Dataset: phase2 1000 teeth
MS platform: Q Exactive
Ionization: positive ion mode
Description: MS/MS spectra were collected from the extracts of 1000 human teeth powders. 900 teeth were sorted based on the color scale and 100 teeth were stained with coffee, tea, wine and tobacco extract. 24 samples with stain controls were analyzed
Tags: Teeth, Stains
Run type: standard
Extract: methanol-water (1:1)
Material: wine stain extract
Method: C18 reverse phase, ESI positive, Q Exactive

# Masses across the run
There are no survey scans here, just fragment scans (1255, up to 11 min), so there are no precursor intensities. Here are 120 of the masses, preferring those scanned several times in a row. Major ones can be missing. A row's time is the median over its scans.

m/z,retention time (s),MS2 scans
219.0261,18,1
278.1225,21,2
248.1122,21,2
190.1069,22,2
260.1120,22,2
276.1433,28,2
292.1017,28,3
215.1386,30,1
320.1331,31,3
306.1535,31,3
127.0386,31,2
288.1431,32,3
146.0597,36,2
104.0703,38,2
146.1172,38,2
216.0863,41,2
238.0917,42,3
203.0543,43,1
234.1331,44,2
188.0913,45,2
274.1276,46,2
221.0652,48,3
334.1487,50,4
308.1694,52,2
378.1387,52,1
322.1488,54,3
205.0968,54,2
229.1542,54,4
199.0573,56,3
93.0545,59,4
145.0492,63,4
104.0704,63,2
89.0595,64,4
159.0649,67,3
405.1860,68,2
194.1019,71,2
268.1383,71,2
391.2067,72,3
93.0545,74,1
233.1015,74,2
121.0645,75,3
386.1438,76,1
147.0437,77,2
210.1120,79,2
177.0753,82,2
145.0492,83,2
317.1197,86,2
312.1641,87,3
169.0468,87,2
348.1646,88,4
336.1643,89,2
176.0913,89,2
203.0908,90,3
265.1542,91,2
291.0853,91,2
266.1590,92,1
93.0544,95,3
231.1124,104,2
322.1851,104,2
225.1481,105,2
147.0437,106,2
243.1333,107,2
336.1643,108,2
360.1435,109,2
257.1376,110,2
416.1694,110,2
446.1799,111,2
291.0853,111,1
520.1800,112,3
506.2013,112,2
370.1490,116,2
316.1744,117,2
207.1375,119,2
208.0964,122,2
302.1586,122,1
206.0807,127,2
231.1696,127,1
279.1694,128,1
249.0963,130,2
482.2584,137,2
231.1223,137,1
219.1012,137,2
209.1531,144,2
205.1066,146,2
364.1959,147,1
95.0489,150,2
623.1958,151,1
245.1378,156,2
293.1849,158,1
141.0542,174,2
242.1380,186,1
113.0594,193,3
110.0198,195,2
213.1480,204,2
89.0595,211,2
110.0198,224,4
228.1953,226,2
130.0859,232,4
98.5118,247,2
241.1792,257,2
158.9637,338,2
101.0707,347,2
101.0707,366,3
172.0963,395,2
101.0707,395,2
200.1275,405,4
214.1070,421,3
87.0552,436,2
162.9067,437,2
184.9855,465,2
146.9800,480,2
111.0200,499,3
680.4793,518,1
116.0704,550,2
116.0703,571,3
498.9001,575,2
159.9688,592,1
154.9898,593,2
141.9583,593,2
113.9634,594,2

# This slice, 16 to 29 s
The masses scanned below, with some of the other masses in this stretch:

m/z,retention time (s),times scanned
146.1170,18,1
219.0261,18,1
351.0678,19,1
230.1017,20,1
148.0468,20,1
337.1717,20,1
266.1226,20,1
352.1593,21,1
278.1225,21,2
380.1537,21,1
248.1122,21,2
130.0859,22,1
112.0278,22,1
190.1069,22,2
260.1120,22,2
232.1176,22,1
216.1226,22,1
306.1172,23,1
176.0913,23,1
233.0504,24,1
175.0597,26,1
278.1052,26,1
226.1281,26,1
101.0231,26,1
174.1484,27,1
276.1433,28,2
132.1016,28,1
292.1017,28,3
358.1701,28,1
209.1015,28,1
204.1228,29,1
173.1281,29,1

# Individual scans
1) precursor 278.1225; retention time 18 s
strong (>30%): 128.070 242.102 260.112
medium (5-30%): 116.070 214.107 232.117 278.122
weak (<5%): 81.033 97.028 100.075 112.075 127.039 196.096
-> Ion C11H20NO7+, likely [M+H]+ of C11H19NO7; structure open. Estimated probability 0.98.
Fragment ions:
100.075 = C5H10NO+
116.070 = C5H10NO2+
128.070 = C6H10NO2+
196.096 = C10H14NO3+
214.107 = C10H16NO4+
232.117 = C10H18NO5+
242.102 = C11H16NO5+
260.112 = C11H18NO6+
278.122 = C11H20NO7+ precursor
Possible structures for C11H19NO7 [M+H]+ (probability):
N-(1-Deoxy-1-fructosyl)proline, O=C(O)C1CCCN1CC1(O)OC(CO)C(O)C1O 27%
O=C(O)C1CCCN1CC1(O)OCC(O)C(O)C1O 16%
O=C(OCC1OC(O)C(O)C(O)C1O)C1CCCN1 4%
O=CC(O)C(O)C(O)C(O)CN1CCCC1C(=O)O (in silico) 4%
not listed 49%

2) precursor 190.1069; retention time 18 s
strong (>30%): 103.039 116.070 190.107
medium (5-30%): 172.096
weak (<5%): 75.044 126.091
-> Composition C8H16NO4+; not identified further. Estimated probability 1.00.
Fragment ions:
103.039 = C4H7O3+
116.070 = C5H10NO2+
172.096 = C8H14NO3+
190.107 = C8H16NO4+ precursor

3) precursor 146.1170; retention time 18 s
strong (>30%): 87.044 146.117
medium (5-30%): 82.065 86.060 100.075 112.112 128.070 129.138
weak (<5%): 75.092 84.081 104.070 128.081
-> Composition C7H16NO2+; not identified further. Estimated probability 1.00.
Fragment ions:
82.065 = C5H8N+
86.060 = C4H8NO+
87.044 = C4H7O2+
100.075 = C5H10NO+
146.117 = C7H16NO2+ precursor

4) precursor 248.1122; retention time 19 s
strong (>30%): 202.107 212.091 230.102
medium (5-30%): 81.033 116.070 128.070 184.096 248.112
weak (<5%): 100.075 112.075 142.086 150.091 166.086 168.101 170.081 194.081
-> Composition C10H18NO6+; not identified further. Estimated probability 1.00.
Fragment ions:
81.033 = C5H5O+
116.070 = C5H10NO2+
128.070 = C6H10NO2+
142.086 = C7H12NO2+
184.096 = C9H14NO3+
202.107 = C9H16NO4+
212.091 = C10H14NO4+
230.102 = C10H16NO5+
248.112 = C10H18NO6+ precursor

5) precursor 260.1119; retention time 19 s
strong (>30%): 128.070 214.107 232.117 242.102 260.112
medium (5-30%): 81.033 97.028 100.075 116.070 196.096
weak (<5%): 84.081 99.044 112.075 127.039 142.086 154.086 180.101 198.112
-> Appears at about the same time as scan 1, and together they fit one molecule, C11H19NO7, as [M+H]+ there and [M+H-H2O]+ here. The ion is then C11H18NO6+.
Fragment ions:
81.033 = C5H5O+
84.081 = C5H10N+
97.028 = C5H5O2+
100.075 = C5H10NO+
112.075 = C6H10NO+
116.070 = C5H10NO2+
127.039 = C6H7O3+
128.070 = C6H10NO2+
196.096 = C10H14NO3+
214.107 = C10H16NO4+
232.117 = C10H18NO5+
242.102 = C11H16NO5+
260.112 = C11H18NO6+ precursor

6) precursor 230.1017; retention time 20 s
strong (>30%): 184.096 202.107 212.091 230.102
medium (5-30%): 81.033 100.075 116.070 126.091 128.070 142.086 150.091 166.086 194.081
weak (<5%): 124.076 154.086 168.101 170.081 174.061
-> Composition C10H16NO5+; not identified further. Estimated probability 1.00.
Fragment ions:
81.033 = C5H5O+
100.075 = C5H10NO+
116.070 = C5H10NO2+
126.091 = C7H12NO+
128.070 = C6H10NO2+
142.086 = C7H12NO2+
150.091 = C9H12NO+
166.086 = C9H12NO2+
168.101 = C9H14NO2+
170.081 = C8H12NO3+
184.096 = C9H14NO3+
194.081 = C10H12NO3+
202.107 = C9H16NO4+
212.091 = C10H14NO4+
230.102 = C10H16NO5+ precursor

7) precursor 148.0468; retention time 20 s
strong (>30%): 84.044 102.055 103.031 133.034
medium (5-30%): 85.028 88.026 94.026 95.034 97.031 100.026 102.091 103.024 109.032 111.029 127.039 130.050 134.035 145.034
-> Losses from the precursor: C2H4O2 to 88.026. Low-mass fragments fit 102.055 C4H8NO2+, 84.044 C4H6NO+. No formula scored well. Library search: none.

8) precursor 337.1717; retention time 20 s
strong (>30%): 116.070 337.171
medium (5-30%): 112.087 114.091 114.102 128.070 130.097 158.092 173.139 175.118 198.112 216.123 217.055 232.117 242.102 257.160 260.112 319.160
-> Losses from the precursor: C6H10O5 to 175.118. Low-mass fragments fit 173.139 C7H17N4O+, 158.092 C6H12N3O2+, 130.097 C5H12N3O+, 128.070 C6H10NO2+, 116.070 C5H10NO2+, 114.102 C5H12N3+, 114.091 C6H12NO+, 112.087 C5H10N3+. Formula candidates: C12H25N4O7+ 0.49. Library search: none.

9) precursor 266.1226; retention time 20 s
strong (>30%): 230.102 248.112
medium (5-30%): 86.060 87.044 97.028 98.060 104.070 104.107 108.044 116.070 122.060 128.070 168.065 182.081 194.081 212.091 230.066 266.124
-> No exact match. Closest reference: a known compound, O=CC(NCC(O)C(O)CO)C(O)C(O)C(O)CO ([M+H]+ 284.1340), shifted by -18.0106 (-H2O). Ion formula C10H20NO7+. The link is tentative.
Fragment ions:
86.060 = C4H8NO+
87.044 = C4H7O2+
97.028 = C5H5O2+
98.060 = C5H8NO+
104.070 = C4H10NO2+
108.044 = C6H6NO+
116.070 = C5H10NO2+
122.060 = C7H8NO+
128.070 = C6H10NO2+
168.065 = C8H10NO3+
182.081 = C9H12NO3+
194.081 = C10H12NO3+
212.091 = C10H14NO4+
230.102 = C10H16NO5+
248.112 = C10H18NO6+
266.124 = C10H20NO7+ precursor

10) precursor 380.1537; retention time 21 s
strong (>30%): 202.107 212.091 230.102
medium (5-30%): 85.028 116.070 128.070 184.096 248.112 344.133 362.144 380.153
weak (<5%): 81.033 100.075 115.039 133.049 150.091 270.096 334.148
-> Composition C15H26NO10+; not identified further. Estimated probability 0.99.
Fragment ions:
85.028 = C4H5O2+
115.039 = C5H7O3+
116.070 = C5H10NO2+
128.070 = C6H10NO2+
184.096 = C9H14NO3+
202.107 = C9H16NO4+
212.091 = C10H14NO4+
230.102 = C10H16NO5+
248.112 = C10H18NO6+
344.133 = C15H22NO8+
362.144 = C15H24NO9+
380.153 = C15H26NO10+ precursor

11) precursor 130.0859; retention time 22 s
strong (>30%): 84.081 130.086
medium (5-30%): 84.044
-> Composition C6H12NO2+; not identified further. Possibly formed in the source. Estimated probability 1.00.
Fragment ions:
84.044 = C4H6NO+
84.081 = C5H10N+
130.086 = C6H12NO2+ precursor

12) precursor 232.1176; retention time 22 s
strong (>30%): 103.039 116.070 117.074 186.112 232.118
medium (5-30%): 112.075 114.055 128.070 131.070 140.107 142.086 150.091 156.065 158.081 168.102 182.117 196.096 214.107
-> Ion C10H18NO5+, likely [M+H]+ of C10H17NO5; structure open. Estimated probability 0.92.
Fragment ions:
103.039 = C4H7O3+
112.075 = C6H10NO+
114.055 = C5H8NO2+
116.070 = C5H10NO2+
128.070 = C6H10NO2+
131.070 = C6H11O3+
140.107 = C8H14NO+
142.086 = C7H12NO2+
150.091 = C9H12NO+
156.065 = C7H10NO3+
158.081 = C7H12NO3+
168.102 = C9H14NO2+
186.112 = C9H16NO3+
196.096 = C10H14NO3+
214.107 = C10H16NO4+
232.118 = C10H18NO5+ precursor

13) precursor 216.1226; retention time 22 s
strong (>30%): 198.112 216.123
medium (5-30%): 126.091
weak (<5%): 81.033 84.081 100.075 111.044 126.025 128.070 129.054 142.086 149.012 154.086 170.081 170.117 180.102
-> Composition C10H18NO4+; not identified further. Estimated probability 1.00.
Fragment ions:
126.091 = C7H12NO+
170.081 = C8H12NO3+
170.117 = C9H16NO2+
198.112 = C10H16NO3+
216.123 = C10H18NO4+ precursor

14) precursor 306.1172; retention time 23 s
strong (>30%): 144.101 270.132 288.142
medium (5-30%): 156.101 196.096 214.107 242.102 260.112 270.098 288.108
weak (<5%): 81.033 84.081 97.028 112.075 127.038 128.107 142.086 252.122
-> Ion formula probably C12H20NO8+. Much of the strong signal is not assigned to this ion.

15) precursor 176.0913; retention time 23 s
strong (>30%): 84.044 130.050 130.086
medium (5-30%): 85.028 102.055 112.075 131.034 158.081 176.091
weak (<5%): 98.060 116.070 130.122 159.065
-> [M+H]+ of C7H13NO4, probably Poly(gamma-ethyl L-glutamate), CCOC(=O)CCC(N)C(=O)O. Estimated probability 0.76. Class: Carboxylic acids and derivatives.
Fragment ions:
84.044 = C4H6NO+
85.028 = C4H5O2+
102.055 = C4H8NO2+ from *CCC(N)C(=O)O
112.075 = C6H10NO+
130.050 = C5H8NO3+
130.086 = C6H12NO2+
131.034 = C5H7O4+
158.081 = C7H12NO3+
159.065 = C7H11O4+
176.091 = C7H14NO4+ precursor
Possible structures for C7H13NO4 [M+H]+ (probability):
Poly(gamma-ethyl L-glutamate), CCOC(=O)CCC(N)C(=O)O 76%
not listed 24%

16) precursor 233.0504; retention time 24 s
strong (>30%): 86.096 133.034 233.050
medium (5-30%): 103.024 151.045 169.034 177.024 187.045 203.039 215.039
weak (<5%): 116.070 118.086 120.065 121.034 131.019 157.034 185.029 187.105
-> Losses from the precursor: H2O to 215.039, CH2O to 203.039, CH2O2 to 187.045. No formula scored well. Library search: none.

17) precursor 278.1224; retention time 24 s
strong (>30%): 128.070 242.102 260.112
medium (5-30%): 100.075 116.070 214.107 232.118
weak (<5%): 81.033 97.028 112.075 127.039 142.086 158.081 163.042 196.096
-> Ion C11H20NO7+, likely [M+H]+ of C11H19NO7; structure open. Estimated probability 0.97.
Fragment ions:
100.075 = C5H10NO+
112.075 = C6H10NO+
116.070 = C5H10NO2+
128.070 = C6H10NO2+
196.096 = C10H14NO3+
214.107 = C10H16NO4+
232.118 = C10H18NO5+
242.102 = C11H16NO5+
260.112 = C11H18NO6+
Possible structures for C11H19NO7 [M+H]+ (probability):
N-(1-Deoxy-1-fructosyl)proline, O=C(O)C1CCCN1CC1(O)OC(CO)C(O)C1O 27%
O=C(O)C1CCCN1CC1(O)OCC(O)C(O)C1O 16%
O=C(OCC1OC(O)C(O)C(O)C1O)C1CCCN1 4%
O=CC(O)C(O)C(O)C(O)CN1CCCC1C(=O)O (in silico) 4%
not listed 49%

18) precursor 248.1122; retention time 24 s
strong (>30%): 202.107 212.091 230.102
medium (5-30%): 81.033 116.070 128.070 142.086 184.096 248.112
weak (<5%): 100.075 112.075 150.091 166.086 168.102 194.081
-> Composition C10H18NO6+; not identified further. Estimated probability 1.00.
Fragment ions:
81.033 = C5H5O+
112.075 = C6H10NO+
116.070 = C5H10NO2+
128.070 = C6H10NO2+
142.086 = C7H12NO2+
184.096 = C9H14NO3+
202.107 = C9H16NO4+
212.091 = C10H14NO4+
230.102 = C10H16NO5+
248.112 = C10H18NO6+ precursor

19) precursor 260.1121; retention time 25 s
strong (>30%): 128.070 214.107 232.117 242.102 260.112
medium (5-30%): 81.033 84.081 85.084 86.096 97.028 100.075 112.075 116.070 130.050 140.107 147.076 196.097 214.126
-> Elutes with scan 1, and together they fit one molecule, C11H19NO7, as [M+H]+ there and [M+H-H2O]+ here. That would make the ion C11H18NO6+.
Fragment ions:
81.033 = C5H5O+
84.081 = C5H10N+
86.096 = C5H12N+
97.028 = C5H5O2+
100.075 = C5H10NO+
112.075 = C6H10NO+
116.070 = C5H10NO2+
128.070 = C6H10NO2+
130.050 = C5H8NO3+
140.107 = C8H14NO+
196.097 = C10H14NO3+
214.107 = C10H16NO4+
232.117 = C10H18NO5+
242.102 = C11H16NO5+
260.112 = C11H18NO6+ precursor

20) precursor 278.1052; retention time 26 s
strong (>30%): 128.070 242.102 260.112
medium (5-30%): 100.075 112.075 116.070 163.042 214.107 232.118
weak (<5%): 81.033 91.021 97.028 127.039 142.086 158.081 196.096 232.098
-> Low-mass fragments fit 128.070 C6H10NO2+, 116.070 C5H10NO2+, 112.075 C6H10NO+, 100.075 C5H10NO+. No formula scored well. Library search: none.

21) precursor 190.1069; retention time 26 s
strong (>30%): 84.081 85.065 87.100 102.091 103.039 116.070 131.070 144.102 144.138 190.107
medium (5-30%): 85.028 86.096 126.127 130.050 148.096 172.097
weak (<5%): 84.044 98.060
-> Composition C8H16NO4+; not identified further. Estimated probability 1.00.
Fragment ions:
84.044 = C4H6NO+
84.081 = C5H10N+
85.028 = C4H5O2+
85.065 = C5H9O+
86.096 = C5H12N+
98.060 = C5H8NO+
102.091 = C5H12NO+
103.039 = C4H7O3+
116.070 = C5H10NO2+
130.050 = C5H8NO3+
131.070 = C6H11O3+
144.102 = C7H14NO2+
148.096 = C6H14NO3+
172.097 = C8H14NO3+
190.107 = C8H16NO4+ precursor

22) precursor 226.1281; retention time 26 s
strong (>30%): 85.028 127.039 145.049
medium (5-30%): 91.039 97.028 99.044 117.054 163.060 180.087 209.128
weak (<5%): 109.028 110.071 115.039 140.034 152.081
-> Ion C8H20NO6+, likely [M+NH4]+ of C8H16O6; structure open. Estimated probability 0.97. Class: Organooxygen compounds.
Fragment ions:
85.028 = C4H5O2+
91.039 = C3H7O3+
97.028 = C5H5O2+
99.044 = C5H7O2+
117.054 = C5H9O3+
127.039 = C6H7O3+
145.049 = C6H9O4+
163.060 = C6H11O5+
180.087 = C6H14NO5+
Possible structures for C8H16O6 [M+NH4]+ (probability):
Eleutheroside C, CCOC1OC(CO)C(O)C(O)C1O 45%
Ethyl beta-d-galactofuranoside, CCOC1OC(C(O)CO)C(O)C1O 13%
not listed 42%

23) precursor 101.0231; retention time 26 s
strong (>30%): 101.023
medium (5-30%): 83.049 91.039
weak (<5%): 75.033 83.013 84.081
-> Ion formula probably C4H5O3+. Possibly formed in the source.

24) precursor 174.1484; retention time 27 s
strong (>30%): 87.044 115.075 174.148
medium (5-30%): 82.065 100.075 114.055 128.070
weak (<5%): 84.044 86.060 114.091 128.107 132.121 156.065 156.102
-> Composition C9H20NO2+; not identified further. Estimated probability 1.00.
Fragment ions:
82.065 = C5H8N+
87.044 = C4H7O2+
100.075 = C5H10NO+
114.091 = C6H12NO+
115.075 = C6H11O2+
174.148 = C9H20NO2+ precursor
Possible structures for C9H20NO2 [M]+ (probability):
Butyrylcholine, CCCC(=O)OCC[N+](C)(C)C 8%
[(2R)-2-hydroxy-4-oxohexyl]-trimethylazanium, CCC(=O)CC(O)C[N+](C)(C)C 4%
not listed 88%

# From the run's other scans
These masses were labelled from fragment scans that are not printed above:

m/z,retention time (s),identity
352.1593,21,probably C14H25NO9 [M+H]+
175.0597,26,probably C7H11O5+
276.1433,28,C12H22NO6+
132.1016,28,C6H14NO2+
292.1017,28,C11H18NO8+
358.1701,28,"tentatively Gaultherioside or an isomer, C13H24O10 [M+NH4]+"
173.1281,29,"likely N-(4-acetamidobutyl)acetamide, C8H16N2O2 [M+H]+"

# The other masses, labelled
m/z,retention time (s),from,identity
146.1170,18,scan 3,C7H16NO2+
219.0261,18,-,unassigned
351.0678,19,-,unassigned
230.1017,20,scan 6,C10H16NO5+
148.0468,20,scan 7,unassigned
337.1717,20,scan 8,unassigned
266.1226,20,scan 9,C10H20NO7+
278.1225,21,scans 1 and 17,probably C11H19NO7 [M+H]+
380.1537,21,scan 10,C15H26NO10+
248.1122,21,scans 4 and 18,C10H18NO6+
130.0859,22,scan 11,C6H12NO2+
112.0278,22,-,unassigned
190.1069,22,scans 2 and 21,C8H16NO4+
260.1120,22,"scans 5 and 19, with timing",probably [M+H-H2O]+ of the molecule that gives 278.1225 (C11H19NO7)
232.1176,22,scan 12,probably C10H17NO5 [M+H]+
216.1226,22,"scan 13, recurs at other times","C10H18NO4+ (perhaps background, or a peak's tail)"
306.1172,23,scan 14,tentatively C12H20NO8+ (the spectrum may be mixed)
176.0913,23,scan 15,"likely Poly(gamma-ethyl L-glutamate), C7H13NO4 [M+H]+"
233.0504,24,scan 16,unassigned
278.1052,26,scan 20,unassigned
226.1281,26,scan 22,probably C8H16O6 [M+NH4]+
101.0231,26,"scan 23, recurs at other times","tentatively C4H5O3+ (perhaps background, or a peak's tail)"
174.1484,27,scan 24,C9H20NO2+
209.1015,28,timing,probably [M+H]+ of the molecule that gives 226.1281 (C8H16O6)
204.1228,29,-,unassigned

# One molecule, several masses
- At 21 s, 2 masses probably come from one molecule, C11H19NO7: 278.1225 [M+H]+ and 260.1120 [M+H-H2O]+.
- At 26 s, 2 masses probably come from one molecule, C8H16O6: 226.1281 [M+NH4]+ and 209.1015 [M+H]+.